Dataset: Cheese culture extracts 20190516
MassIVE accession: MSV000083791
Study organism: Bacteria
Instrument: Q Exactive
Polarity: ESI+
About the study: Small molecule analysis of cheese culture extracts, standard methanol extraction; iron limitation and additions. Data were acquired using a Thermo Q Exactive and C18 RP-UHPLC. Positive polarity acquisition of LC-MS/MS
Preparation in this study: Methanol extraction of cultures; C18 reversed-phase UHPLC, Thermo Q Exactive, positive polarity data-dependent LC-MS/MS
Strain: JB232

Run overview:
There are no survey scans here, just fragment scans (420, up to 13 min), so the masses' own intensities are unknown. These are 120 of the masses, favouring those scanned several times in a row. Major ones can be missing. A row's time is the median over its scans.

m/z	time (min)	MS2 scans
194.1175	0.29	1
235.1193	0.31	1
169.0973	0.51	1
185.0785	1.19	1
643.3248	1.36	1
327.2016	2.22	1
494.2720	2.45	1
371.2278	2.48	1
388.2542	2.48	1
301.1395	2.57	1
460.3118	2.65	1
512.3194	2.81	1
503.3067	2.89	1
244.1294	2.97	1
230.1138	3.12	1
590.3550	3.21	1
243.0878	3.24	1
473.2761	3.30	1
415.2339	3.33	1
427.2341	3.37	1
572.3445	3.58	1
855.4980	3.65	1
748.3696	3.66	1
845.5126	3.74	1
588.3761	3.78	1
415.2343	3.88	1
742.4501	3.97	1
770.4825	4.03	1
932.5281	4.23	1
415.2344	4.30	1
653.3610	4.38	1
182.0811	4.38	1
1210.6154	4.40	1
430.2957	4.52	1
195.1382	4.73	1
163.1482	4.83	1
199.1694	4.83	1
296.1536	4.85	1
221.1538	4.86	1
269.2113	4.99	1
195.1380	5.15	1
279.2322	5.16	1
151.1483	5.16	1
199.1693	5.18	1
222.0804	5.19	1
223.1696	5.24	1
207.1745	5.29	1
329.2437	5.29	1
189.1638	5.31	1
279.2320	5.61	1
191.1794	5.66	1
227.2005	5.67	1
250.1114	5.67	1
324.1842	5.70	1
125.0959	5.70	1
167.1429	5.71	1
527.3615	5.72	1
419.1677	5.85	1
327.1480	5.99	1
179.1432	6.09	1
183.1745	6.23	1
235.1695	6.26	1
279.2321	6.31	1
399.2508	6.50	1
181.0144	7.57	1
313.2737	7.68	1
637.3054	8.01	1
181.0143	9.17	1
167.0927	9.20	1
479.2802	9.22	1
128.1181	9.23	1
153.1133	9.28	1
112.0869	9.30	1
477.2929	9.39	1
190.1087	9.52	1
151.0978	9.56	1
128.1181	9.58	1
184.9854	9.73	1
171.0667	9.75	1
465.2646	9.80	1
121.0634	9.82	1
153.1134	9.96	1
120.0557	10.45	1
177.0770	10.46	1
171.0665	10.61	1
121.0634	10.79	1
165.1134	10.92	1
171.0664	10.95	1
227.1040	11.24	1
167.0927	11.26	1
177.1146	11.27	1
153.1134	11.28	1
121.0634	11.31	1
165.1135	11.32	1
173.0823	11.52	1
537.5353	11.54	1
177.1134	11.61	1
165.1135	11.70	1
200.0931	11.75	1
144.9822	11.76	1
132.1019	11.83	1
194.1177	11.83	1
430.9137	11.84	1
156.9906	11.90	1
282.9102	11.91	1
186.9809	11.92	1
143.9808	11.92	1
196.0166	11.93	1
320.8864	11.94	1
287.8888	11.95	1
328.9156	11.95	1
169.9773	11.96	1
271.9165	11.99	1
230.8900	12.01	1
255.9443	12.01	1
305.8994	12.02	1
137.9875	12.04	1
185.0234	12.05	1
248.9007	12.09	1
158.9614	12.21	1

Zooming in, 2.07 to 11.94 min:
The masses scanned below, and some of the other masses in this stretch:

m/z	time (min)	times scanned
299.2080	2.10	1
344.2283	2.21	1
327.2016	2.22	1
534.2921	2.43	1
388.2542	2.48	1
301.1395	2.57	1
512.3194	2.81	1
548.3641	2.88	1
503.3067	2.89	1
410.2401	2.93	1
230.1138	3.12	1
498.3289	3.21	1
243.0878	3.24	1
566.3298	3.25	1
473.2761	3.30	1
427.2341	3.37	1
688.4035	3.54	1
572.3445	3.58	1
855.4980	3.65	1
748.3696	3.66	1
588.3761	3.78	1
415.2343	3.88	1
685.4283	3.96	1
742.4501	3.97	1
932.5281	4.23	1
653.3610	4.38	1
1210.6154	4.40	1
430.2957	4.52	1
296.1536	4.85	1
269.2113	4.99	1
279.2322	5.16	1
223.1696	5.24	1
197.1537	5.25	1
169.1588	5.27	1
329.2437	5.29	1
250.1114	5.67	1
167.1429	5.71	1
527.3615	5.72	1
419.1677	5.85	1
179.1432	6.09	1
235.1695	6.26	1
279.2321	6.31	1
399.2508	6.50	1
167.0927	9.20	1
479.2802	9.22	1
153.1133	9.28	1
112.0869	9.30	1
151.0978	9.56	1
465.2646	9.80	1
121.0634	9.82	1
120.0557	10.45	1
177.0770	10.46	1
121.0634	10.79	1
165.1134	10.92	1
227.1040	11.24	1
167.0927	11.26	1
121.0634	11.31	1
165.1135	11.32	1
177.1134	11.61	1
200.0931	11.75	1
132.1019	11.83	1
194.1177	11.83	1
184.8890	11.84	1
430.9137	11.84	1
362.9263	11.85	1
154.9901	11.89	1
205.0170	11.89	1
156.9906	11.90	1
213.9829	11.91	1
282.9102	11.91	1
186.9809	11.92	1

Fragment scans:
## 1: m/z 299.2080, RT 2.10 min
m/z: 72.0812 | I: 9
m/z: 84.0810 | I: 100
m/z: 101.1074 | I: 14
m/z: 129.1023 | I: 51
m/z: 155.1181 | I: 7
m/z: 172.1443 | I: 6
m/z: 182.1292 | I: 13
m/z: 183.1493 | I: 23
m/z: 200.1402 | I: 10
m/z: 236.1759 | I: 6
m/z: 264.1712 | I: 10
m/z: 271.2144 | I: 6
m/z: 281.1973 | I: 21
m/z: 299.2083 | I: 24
The ion is C14H27N4O3+. Confidence 0.98.
Assigned peaks:
- 72.0812 = C4H10N+
- 84.0810 = C5H10N+
- 101.1074 = C5H13N2+
- 129.1023 = C6H13N2O+
- 155.1181 = C8H15N2O+
- 172.1443 = C8H18N3O+
- 182.1292 = C9H16N3O+
- 183.1493 = C10H19N2O+
- 200.1402 = C9H18N3O2+ (loss of C5H9NO)
- 236.1759 = C13H22N3O+ (loss of CH5NO2)
- 264.1712 = C14H22N3O2+ (loss of H2O + NH3)
- 281.1973 = C14H25N4O2+ (loss of H2O)
- 299.2083 = precursor
Structure candidates for C14H28N4O4 [M+H-H2O]+, most likely first:
- Lys-Ala-Val, CC(NC(=O)C(N)CCCCN)C(=O)NC(C(=O)O)C(C)C (0.10)
- something else (0.90)

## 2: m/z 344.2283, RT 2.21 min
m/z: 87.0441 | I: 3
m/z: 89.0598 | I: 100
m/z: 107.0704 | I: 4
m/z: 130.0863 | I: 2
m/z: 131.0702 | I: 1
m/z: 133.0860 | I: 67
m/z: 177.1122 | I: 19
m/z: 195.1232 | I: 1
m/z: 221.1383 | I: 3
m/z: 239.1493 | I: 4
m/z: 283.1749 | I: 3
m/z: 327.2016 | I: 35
heptaethylene glycol, OCCOCCOCCOCCOCCOCCOCCO; C14H30O8, [M+NH4]+. No standard was run. Confidence 0.96. Class: Organooxygen compounds.
Assigned peaks:
- 89.0598 = C4H9O2+
- 107.0704 = C4H11O3+
- 133.0860 = C6H13O3+
- 177.1122 = C8H17O4+
- 327.2016 = C14H31O8+ (loss of NH3)
Structure candidates for C14H30O8 [M+NH4]+, most likely first:
- heptaethylene glycol, OCCOCCOCCOCCOCCOCCOCCO (0.96)
- something else (0.04)

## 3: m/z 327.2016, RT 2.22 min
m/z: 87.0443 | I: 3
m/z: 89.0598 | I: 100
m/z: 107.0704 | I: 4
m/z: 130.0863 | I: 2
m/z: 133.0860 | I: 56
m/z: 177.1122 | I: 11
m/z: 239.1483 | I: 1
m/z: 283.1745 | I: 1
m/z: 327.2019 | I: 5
Comes out with scan 2, and together they fit one molecule, C14H30O8, as [M+NH4]+ there and [M+H]+ here. The ion is then C14H31O8+.
Assigned peaks:
- 89.0598 = C4H9O2+
- 107.0704 = C4H11O3+
- 133.0860 = C6H13O3+
- 177.1122 = C8H17O4+
- 327.2019 = precursor

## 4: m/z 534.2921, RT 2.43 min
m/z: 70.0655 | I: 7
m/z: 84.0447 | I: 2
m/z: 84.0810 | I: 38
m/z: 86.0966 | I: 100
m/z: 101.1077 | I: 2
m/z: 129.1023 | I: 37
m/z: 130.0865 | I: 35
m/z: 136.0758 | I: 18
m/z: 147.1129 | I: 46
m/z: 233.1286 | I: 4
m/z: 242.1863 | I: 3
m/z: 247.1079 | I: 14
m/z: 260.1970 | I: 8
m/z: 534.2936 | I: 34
The ion is C26H40N5O7+. Confidence 0.99. Class: Polypeptides.
Assigned peaks:
- 70.0655 = C4H8N+
- 84.0810 = C5H10N+
- 86.0966 = C5H12N+
- 129.1023 = C6H13N2O+
- 130.0865 = C6H12NO2+
- 136.0758 = C8H10NO+
- 147.1129 = C6H15N2O2+
- 247.1079 = C13H15N2O3+
- 260.1970 = C12H26N3O3+
- 534.2936 = precursor

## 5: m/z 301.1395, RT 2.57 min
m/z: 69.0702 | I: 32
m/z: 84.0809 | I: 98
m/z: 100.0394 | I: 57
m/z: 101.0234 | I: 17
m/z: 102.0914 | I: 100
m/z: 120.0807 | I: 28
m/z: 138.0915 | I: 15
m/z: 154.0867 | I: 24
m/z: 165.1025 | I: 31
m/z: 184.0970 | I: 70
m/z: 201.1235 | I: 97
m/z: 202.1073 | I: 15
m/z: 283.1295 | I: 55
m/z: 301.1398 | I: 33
The ion is C13H21N2O6+. Confidence 0.99.
Assigned peaks:
- 69.0702 = C5H9+
- 84.0809 = C5H10N+
- 100.0394 = C4H6NO2+
- 101.0234 = C4H5O3+
- 102.0914 = C5H12NO+
- 120.0807 = C8H10N+
- 138.0915 = C8H12NO+
- 154.0867 = C8H12NO2+
- 165.1025 = C9H13N2O+
- 184.0970 = C9H14NO3+
- 201.1235 = C9H17N2O3+
- 202.1073 = C9H16NO4+ (loss of C4H5NO2)
- 283.1295 = C13H19N2O5+ (loss of H2O)
- 301.1398 = precursor

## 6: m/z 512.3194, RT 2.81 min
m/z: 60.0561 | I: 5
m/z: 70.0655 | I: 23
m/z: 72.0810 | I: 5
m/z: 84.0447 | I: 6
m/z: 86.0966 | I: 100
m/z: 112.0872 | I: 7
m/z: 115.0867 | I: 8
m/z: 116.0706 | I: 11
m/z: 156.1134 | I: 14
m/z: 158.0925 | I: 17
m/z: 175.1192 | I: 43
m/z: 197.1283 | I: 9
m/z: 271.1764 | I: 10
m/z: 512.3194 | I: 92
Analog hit: Pyroglutamylisoleucylarginine | CCC(C)C(NC(=O)C1CCC(=O)N1)C(=O)NC(CCCN=C(N)N)C(=O)O | [M+H]+ | delta +113.0841 | +C6H11NO. Likely C23H41N7O6, observed as [M+H]+. Most simply a leucine or isoleucine residue added, position undetermined. The formula is firmer than the structure.
Assigned peaks:
- 70.0655 = C4H8N+
- 72.0810 = C4H10N+
- 84.0447 = C4H6NO+
- 86.0966 = C5H12N+
- 112.0872 = C5H10N3+
- 115.0867 = C5H11N2O+
- 116.0706 = C5H10NO2+
- 156.1134 = C7H14N3O+
- 158.0925 = C6H12N3O2+
- 175.1192 = C6H15N4O2+
- 197.1283 = C10H17N2O2+
- 271.1764 = C12H23N4O3+
- 512.3194 = precursor

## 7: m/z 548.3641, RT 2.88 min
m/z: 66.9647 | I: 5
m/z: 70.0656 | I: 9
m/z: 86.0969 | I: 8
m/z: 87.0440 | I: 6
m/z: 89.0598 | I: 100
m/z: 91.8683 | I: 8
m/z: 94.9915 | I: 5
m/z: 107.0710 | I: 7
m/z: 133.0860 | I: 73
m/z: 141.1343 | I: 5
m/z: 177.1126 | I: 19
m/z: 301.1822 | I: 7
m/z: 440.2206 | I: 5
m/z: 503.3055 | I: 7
Ion C24H54NO12+, likely [M+NH4]+ of C24H50O12; structure open. Confidence 0.92. Class: Organooxygen compounds.
Assigned peaks:
- 87.0440 = C4H7O2+
- 89.0598 = C4H9O2+
- 107.0710 = C4H11O3+
- 133.0860 = C6H13O3+
- 177.1126 = C8H17O4+
- 503.3055 = C22H47O12+ (loss of C2H7N)
Structure candidates for C24H50O12 [M+NH4]+, most likely first:
- CCOCCOCCOCCOCCOCCOCCOCCOCCOCCOCCOCCO (in silico) (0.13)
- something else (0.87)

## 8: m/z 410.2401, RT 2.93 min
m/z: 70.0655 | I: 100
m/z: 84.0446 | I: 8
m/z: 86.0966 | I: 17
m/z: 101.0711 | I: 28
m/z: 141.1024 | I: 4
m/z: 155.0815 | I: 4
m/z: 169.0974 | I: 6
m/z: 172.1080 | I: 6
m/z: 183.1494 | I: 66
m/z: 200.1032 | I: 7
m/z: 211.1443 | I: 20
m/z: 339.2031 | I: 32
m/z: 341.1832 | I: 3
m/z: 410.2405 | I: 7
Ion C19H32N5O5+, likely [M+H]+ of C19H31N5O5; structure open. Confidence 0.95. Class: Carboxylic acids and derivatives.
Assigned peaks:
- 70.0655 = C4H8N+
- 84.0446 = C4H6NO+
- 86.0966 = C5H12N+
- 101.0711 = C4H9N2O+
- 155.0815 = C7H11N2O2+
- 169.0974 = C8H13N2O2+
- 172.1080 = C7H14N3O2+
- 183.1494 = C10H19N2O+
- 200.1032 = C8H14N3O3+
- 211.1443 = C11H19N2O2+
- 339.2031 = C16H27N4O4+ (loss of C3H5NO)
- 410.2405 = precursor
Structure candidates for C19H31N5O5 [M+H]+, most likely first:
- CC(C)CC1NC(=O)C2CCCN2C(=O)C(C)NC(=O)C(CCC(N)=O)NC1=O (in silico) (0.14)
- something else (0.86)

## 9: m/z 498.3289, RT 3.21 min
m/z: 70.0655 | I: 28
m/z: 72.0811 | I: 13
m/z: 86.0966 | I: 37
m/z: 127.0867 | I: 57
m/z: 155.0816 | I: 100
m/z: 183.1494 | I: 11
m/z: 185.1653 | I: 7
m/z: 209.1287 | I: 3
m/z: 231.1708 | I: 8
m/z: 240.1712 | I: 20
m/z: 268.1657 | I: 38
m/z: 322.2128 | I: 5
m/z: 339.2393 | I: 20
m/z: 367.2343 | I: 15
Ion C24H44N5O6+, likely [M+H]+ of C24H43N5O6; structure open. Confidence 0.99. Class: Polypeptides.
Assigned peaks:
- 70.0655 = C4H8N+
- 72.0811 = C4H10N+
- 86.0966 = C5H12N+
- 127.0867 = C6H11N2O+
- 155.0816 = C7H11N2O2+
- 183.1494 = C10H19N2O+
- 185.1653 = C10H21N2O+
- 231.1708 = C11H23N2O3+
- 240.1712 = C12H22N3O2+
- 268.1657 = C13H22N3O3+
- 322.2128 = C17H28N3O3+
- 339.2393 = C17H31N4O3+
- 367.2343 = C18H31N4O4+

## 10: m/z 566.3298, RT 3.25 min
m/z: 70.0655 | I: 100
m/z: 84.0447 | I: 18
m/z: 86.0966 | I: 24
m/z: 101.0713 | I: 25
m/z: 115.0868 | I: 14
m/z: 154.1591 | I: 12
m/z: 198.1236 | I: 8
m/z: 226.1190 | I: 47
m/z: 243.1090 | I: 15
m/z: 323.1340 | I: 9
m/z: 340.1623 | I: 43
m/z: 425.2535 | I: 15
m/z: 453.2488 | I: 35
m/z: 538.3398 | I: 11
Ion C26H44N7O7+, likely [M+H]+ of C26H43N7O7; structure open. Confidence 0.98. Class: Carboxylic acids and derivatives.
Assigned peaks:
- 70.0655 = C4H8N+
- 84.0447 = C4H6NO+
- 86.0966 = C5H12N+
- 101.0713 = C4H9N2O+
- 115.0868 = C5H11N2O+
- 154.1591 = C10H20N+
- 198.1236 = C9H16N3O2+
- 226.1190 = C10H16N3O3+
- 243.1090 = C9H15N4O4+
- 340.1623 = C14H22N5O5+

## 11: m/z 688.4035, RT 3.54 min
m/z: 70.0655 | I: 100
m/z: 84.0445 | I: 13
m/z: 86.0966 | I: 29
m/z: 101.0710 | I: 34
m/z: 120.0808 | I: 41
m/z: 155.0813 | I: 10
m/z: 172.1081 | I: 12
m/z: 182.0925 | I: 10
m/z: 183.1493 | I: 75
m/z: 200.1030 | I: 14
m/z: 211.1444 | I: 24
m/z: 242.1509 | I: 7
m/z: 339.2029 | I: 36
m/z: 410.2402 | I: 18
Ion C34H54N7O8+, likely [M+H]+ of C34H53N7O8; structure open. Confidence 1.00. Class: Polypeptides.
Assigned peaks:
- 70.0655 = C4H8N+
- 84.0445 = C4H6NO+
- 86.0966 = C5H12N+
- 101.0710 = C4H9N2O+
- 120.0808 = C8H10N+
- 155.0813 = C7H11N2O2+
- 172.1081 = C7H14N3O2+
- 182.0925 = C8H12N3O2+
- 183.1493 = C10H19N2O+
- 200.1030 = C8H14N3O3+
- 211.1444 = C11H19N2O2+
- 242.1509 = C11H20N3O3+
- 410.2402 = C19H32N5O5+

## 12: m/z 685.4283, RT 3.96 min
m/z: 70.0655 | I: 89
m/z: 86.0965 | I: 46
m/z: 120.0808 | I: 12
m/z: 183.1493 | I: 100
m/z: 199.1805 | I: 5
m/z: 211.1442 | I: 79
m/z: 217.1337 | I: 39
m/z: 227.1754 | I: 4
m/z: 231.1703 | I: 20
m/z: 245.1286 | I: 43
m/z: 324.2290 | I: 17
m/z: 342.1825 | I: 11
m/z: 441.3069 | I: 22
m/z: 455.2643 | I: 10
Ion C36H57N6O7+, likely [M+H]+ of C36H56N6O7; structure open. Confidence 0.96. Class: Polypeptides.
Assigned peaks:
- 70.0655 = C4H8N+
- 86.0965 = C5H12N+
- 120.0808 = C8H10N+
- 183.1493 = C10H19N2O+
- 199.1805 = C11H23N2O+
- 211.1442 = C11H19N2O2+
- 217.1337 = C13H17N2O+
- 231.1703 = C11H23N2O3+
- 245.1286 = C14H17N2O2+
- 324.2290 = C17H30N3O3+
- 342.1825 = C19H24N3O3+
- 441.3069 = C22H41N4O5+
- 455.2643 = C25H35N4O4+

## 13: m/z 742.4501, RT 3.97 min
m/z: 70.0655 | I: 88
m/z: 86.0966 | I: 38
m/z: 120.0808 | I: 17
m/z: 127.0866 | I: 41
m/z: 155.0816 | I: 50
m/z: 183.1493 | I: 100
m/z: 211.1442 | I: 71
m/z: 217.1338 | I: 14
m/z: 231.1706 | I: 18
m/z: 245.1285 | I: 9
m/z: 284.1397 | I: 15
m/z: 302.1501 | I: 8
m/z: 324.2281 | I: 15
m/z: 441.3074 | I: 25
Ion C38H60N7O8+, likely [M+H]+ of C38H59N7O8; structure open. Confidence 0.99. Class: Polypeptides.
Assigned peaks:
- 70.0655 = C4H8N+
- 86.0966 = C5H12N+
- 120.0808 = C8H10N+
- 127.0866 = C6H11N2O+
- 155.0816 = C7H11N2O2+
- 183.1493 = C10H19N2O+
- 211.1442 = C11H19N2O2+
- 217.1338 = C13H17N2O+
- 231.1706 = C11H23N2O3+
- 245.1285 = C14H17N2O2+
- 284.1397 = C16H18N3O2+
- 302.1501 = C16H20N3O3+
- 324.2281 = C17H30N3O3+
- 441.3074 = C22H41N4O5+
Structure candidates for C38H59N7O8 [M+H]+, most likely first:
- CCC(C)C(NC(=O)C(NC(=O)C1CCCN1C(=O)C(Cc1ccccc1)NC(=O)C1CCCN1C(=O)CN)C(C)CC)C(=O)NC(C(=O)O)C(C)C (0.48)
- CCC(C)C(NC(=O)C1CCCN1C(=O)C(Cc1ccccc1)NC(=O)C1CCCN1C(=O)CN)C(=O)NC(CC(C)C)C(=O)NC(C(=O)O)C(C)C (0.12)
- something else (0.40)

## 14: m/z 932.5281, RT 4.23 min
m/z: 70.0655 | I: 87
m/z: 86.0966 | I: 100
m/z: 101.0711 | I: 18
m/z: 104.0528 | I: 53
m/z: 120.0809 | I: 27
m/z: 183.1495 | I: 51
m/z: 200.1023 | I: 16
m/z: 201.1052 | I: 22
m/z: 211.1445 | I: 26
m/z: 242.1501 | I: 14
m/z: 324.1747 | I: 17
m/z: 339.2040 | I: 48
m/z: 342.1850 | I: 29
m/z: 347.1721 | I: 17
Ion C45H74N9O10S+, likely [M+H]+ of C45H73N9O10S; structure open. Confidence 0.91. Class: Polypeptides.
Assigned peaks:
- 70.0655 = C4H8N+
- 86.0966 = C5H12N+
- 101.0711 = C4H9N2O+
- 104.0528 = C4H10NS+
- 120.0809 = C8H10N+
- 183.1495 = C10H19N2O+
- 200.1023 = C8H14N3O3+

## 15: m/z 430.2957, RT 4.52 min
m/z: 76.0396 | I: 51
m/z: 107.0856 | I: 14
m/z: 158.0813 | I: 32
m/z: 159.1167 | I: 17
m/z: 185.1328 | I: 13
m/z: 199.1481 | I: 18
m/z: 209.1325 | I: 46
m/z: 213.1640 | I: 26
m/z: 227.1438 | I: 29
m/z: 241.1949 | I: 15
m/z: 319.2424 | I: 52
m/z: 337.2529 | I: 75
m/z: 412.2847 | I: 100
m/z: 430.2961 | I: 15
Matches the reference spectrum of glycocholic acid. Formula C26H43NO6, ion [M+H-2H2O]+, structure CC(CCC(=O)NCC(=O)O)C1CCC2C3C(O)CC4CC(O)CCC4(C)C3CC(O)C12C. A positional isomer or stereoisomer could give the same spectrum. Compound class: Lipids and lipid-like molecules / Steroids and steroid derivatives.
Assigned peaks:
- 76.0396 = C2H6NO2+
- 107.0856 = C8H11+
- 158.0813 = C7H12NO3+
- 159.1167 = C12H15+
- 185.1328 = C14H17+
- 199.1481 = C15H19+
- 209.1325 = C16H17+
- 213.1640 = C16H21+
- 227.1438 = C16H19O+
- 241.1949 = C18H25+
- 319.2424 = C24H31+
- 337.2529 = C24H33O+ (loss of C2H7NO3)
- 412.2847 = C26H38NO3+ (loss of H2O)
- 430.2961 = precursor

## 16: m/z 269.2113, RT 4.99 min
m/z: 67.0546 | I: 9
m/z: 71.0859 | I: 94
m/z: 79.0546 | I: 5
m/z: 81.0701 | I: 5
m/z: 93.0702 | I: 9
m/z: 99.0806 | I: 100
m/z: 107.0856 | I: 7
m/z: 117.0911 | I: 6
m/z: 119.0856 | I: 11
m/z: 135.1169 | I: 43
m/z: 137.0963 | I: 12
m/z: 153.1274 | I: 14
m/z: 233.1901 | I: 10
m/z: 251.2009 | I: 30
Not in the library, but it fragments like FA 18:2;O offset by -28.0313 = -C2H4. That gives C16H28O3 ([M+H]+). Most simply C2H4 fewer (chain two carbons shorter), position undetermined. The formula is firmer than the structure.
Assigned peaks:
- 67.0546 = C5H7+
- 71.0859 = C5H11+
- 79.0546 = C6H7+
- 81.0701 = C6H9+
- 93.0702 = C7H9+
- 99.0806 = C6H11O+
- 107.0856 = C8H11+
- 119.0856 = C9H11+
- 135.1169 = C10H15+
- 137.0963 = C9H13O+
- 153.1274 = C10H17O+
- 233.1901 = C16H25O+ (loss of 2 H2O)
- 251.2009 = C16H27O2+ (loss of H2O)

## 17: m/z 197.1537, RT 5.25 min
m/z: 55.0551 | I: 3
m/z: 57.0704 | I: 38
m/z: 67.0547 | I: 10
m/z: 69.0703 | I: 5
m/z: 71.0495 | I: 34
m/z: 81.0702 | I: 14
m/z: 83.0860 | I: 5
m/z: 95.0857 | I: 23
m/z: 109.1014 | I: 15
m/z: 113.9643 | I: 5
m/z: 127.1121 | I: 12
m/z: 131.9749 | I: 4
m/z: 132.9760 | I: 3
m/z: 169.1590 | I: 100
The ion is C12H21O2+. Confidence 1.00.
Assigned peaks:
- 57.0704 = C4H9+
- 67.0547 = C5H7+
- 69.0703 = C5H9+
- 71.0495 = C4H7O+
- 81.0702 = C6H9+
- 83.0860 = C6H11+
- 95.0857 = C7H11+
- 109.1014 = C8H13+ (loss of C4H8O2)
- 127.1121 = C8H15O+ (loss of C4H6O)
- 169.1590 = C11H21O+ (loss of CO)

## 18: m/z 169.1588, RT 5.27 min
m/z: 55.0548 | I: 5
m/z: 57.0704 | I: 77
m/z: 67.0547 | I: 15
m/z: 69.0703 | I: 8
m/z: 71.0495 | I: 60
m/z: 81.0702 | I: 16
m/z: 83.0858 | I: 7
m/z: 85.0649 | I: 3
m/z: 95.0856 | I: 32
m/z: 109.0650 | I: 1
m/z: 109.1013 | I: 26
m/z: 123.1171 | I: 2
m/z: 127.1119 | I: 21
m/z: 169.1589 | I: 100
The ion is C11H21O+. Possibly formed in the source. Confidence 1.00.
Assigned peaks:
- 55.0548 = C4H7+
- 57.0704 = C4H9+
- 67.0547 = C5H7+
- 69.0703 = C5H9+
- 71.0495 = C4H7O+ (loss of C7H14)
- 81.0702 = C6H9+ (loss of C5H12O)
- 83.0858 = C6H11+ (loss of C5H10O)
- 85.0649 = C5H9O+ (loss of C6H12)
- 95.0856 = C7H11+ (loss of C4H10O)
- 109.1013 = C8H13+ (loss of C3H8O)
- 127.1119 = C8H15O+ (loss of C3H6)
- 169.1589 = precursor

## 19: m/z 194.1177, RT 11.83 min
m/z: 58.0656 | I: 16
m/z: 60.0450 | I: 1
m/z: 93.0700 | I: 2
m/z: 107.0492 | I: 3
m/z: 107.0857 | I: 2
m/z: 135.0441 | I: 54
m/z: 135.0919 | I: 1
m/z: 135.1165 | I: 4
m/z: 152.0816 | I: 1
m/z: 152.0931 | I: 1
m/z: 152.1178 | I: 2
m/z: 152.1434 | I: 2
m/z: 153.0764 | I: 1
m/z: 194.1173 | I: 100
[M]+ of C11H16NO2; a weak lead is (4-carboxyphenyl)methyl-trimethylazanium, C[N+](C)(C)Cc1ccc(C(=O)O)cc1 or something close to it. Confidence 0.52.
Assigned peaks:
- 58.0656 = C3H8N+
- 107.0492 = C7H7O+ (loss of C4H9NO)
- 135.0441 = C8H7O2+ (loss of C3H9N)
- 135.1165 = C10H15+ (loss of CHNO2)
- 194.1173 = precursor
Structure candidates for C11H16NO2 [M]+, most likely first:
- (4-carboxyphenyl)methyl-trimethylazanium, C[N+](C)(C)Cc1ccc(C(=O)O)cc1 (0.34)
- (3-carboxyphenyl)methyl-trimethylazanium, C[N+](C)(C)Cc1cccc(C(=O)O)c1 (0.06)
- something else (0.60)

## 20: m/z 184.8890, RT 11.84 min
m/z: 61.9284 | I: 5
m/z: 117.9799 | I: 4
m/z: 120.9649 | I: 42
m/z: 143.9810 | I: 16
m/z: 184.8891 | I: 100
Likely inorganic or metal-containing ion. This scan alone may not settle the call. Confidence 0.78.

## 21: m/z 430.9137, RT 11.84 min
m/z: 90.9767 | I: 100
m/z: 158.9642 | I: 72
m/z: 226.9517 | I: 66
Likely salt cluster ion. Confidence 0.84.

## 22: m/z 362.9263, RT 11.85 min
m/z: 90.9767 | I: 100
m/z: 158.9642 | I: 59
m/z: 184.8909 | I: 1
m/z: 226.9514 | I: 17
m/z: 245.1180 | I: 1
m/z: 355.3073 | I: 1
Likely salt cluster ion. Confidence 0.94.

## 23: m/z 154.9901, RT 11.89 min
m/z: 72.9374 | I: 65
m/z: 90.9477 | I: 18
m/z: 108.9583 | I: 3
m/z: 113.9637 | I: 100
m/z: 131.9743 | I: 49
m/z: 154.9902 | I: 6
Likely inorganic or metal-containing ion. Confidence 0.80.

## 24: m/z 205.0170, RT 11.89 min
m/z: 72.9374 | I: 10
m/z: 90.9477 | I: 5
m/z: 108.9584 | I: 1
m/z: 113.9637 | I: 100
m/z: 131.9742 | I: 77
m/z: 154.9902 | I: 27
Likely inorganic or metal-containing ion. Confidence 0.80.

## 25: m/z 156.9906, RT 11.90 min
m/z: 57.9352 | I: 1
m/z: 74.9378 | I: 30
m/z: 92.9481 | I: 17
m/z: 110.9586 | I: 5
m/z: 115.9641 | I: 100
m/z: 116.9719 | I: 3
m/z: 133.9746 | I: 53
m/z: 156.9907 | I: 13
Likely inorganic or metal-containing ion. Confidence 0.80.

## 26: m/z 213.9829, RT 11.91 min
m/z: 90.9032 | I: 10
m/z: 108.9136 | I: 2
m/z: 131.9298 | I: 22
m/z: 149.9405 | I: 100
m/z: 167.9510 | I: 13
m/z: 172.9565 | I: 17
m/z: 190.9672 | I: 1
Likely inorganic or metal-containing ion. Confidence 0.80.

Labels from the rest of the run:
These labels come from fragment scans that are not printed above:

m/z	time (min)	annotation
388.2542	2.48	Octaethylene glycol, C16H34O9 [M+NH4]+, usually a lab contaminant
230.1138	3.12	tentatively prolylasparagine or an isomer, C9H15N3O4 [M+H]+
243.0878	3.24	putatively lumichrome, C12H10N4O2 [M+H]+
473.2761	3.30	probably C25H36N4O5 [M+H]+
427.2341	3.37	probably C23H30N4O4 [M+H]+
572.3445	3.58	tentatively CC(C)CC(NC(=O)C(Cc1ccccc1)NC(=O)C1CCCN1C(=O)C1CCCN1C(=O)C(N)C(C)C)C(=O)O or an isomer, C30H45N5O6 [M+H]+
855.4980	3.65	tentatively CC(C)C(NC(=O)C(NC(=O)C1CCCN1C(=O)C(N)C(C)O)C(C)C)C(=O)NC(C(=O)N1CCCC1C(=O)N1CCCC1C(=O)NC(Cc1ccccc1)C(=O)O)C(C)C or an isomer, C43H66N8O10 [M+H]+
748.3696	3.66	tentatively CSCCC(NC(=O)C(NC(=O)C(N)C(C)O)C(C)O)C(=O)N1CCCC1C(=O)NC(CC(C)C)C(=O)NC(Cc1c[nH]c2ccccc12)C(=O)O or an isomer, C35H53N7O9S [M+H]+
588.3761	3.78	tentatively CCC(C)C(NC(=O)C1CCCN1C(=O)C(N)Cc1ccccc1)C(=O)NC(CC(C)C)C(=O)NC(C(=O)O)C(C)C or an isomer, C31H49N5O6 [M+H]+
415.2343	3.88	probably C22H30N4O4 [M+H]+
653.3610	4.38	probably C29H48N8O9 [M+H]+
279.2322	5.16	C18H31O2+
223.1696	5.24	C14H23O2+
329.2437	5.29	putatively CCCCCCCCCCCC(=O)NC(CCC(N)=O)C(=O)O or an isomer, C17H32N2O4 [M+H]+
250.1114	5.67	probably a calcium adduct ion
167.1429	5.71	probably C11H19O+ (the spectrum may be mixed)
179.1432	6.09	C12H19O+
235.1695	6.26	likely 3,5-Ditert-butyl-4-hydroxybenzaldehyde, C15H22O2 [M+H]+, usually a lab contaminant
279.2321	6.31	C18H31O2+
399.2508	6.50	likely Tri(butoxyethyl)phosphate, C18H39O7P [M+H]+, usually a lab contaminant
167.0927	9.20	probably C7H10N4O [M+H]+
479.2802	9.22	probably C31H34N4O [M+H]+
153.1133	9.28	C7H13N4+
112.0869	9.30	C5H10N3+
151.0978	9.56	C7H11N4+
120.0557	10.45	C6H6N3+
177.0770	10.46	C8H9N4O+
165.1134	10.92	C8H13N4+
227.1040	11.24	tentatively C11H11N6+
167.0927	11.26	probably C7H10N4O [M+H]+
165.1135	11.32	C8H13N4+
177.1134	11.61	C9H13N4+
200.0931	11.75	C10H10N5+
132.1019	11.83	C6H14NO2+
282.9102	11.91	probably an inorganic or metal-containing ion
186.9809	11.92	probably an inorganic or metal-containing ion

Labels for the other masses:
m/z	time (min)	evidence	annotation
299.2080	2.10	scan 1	C14H27N4O3+
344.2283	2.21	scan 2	heptaethylene glycol, C14H30O8 [M+NH4]+, usually a lab contaminant
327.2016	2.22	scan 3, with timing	probably [M+H]+ of the molecule that gives 344.2283 (heptaethylene glycol), usually a lab contaminant
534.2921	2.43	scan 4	C26H40N5O7+
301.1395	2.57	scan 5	C13H21N2O6+
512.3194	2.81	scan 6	probably C23H41N7O6 [M+H]+
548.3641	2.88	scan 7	probably C24H50O12 [M+NH4]+
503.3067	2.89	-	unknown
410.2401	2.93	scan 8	probably C19H31N5O5 [M+H]+
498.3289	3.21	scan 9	probably C24H43N5O6 [M+H]+
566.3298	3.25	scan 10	probably C26H43N7O7 [M+H]+
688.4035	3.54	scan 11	probably C34H53N7O8 [M+H]+
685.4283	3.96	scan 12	probably C36H56N6O7 [M+H]+
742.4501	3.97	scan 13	probably C38H59N7O8 [M+H]+
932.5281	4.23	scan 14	probably C45H73N9O10S [M+H]+
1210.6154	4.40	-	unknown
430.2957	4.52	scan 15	putatively glycocholic acid, C26H43NO6 [M+H-2H2O]+
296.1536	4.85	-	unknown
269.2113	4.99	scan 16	probably C16H28O3 [M+H]+
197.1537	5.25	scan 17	C12H21O2+
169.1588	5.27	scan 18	C11H21O+
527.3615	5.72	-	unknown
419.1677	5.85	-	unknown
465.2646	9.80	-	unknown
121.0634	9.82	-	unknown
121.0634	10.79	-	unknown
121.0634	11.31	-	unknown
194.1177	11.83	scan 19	tentatively (4-carboxyphenyl)methyl-trimethylazanium or an isomer, C11H16NO2 [M]+, usually a lab contaminant
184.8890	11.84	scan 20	probably an inorganic or metal-containing ion
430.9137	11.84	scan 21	probably a salt cluster ion
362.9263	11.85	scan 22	probably a salt cluster ion
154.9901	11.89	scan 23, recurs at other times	probably an inorganic or metal-containing ion (perhaps background, or a peak's tail)
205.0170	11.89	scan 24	probably an inorganic or metal-containing ion
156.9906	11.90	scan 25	probably an inorganic or metal-containing ion
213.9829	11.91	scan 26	probably an inorganic or metal-containing ion

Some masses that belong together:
- At 2.21 min, 2 masses probably come from one molecule, heptaethylene glycol (C14H30O8), usually a lab contaminant: 344.2283 [M+NH4]+ and 327.2016 [M+H]+.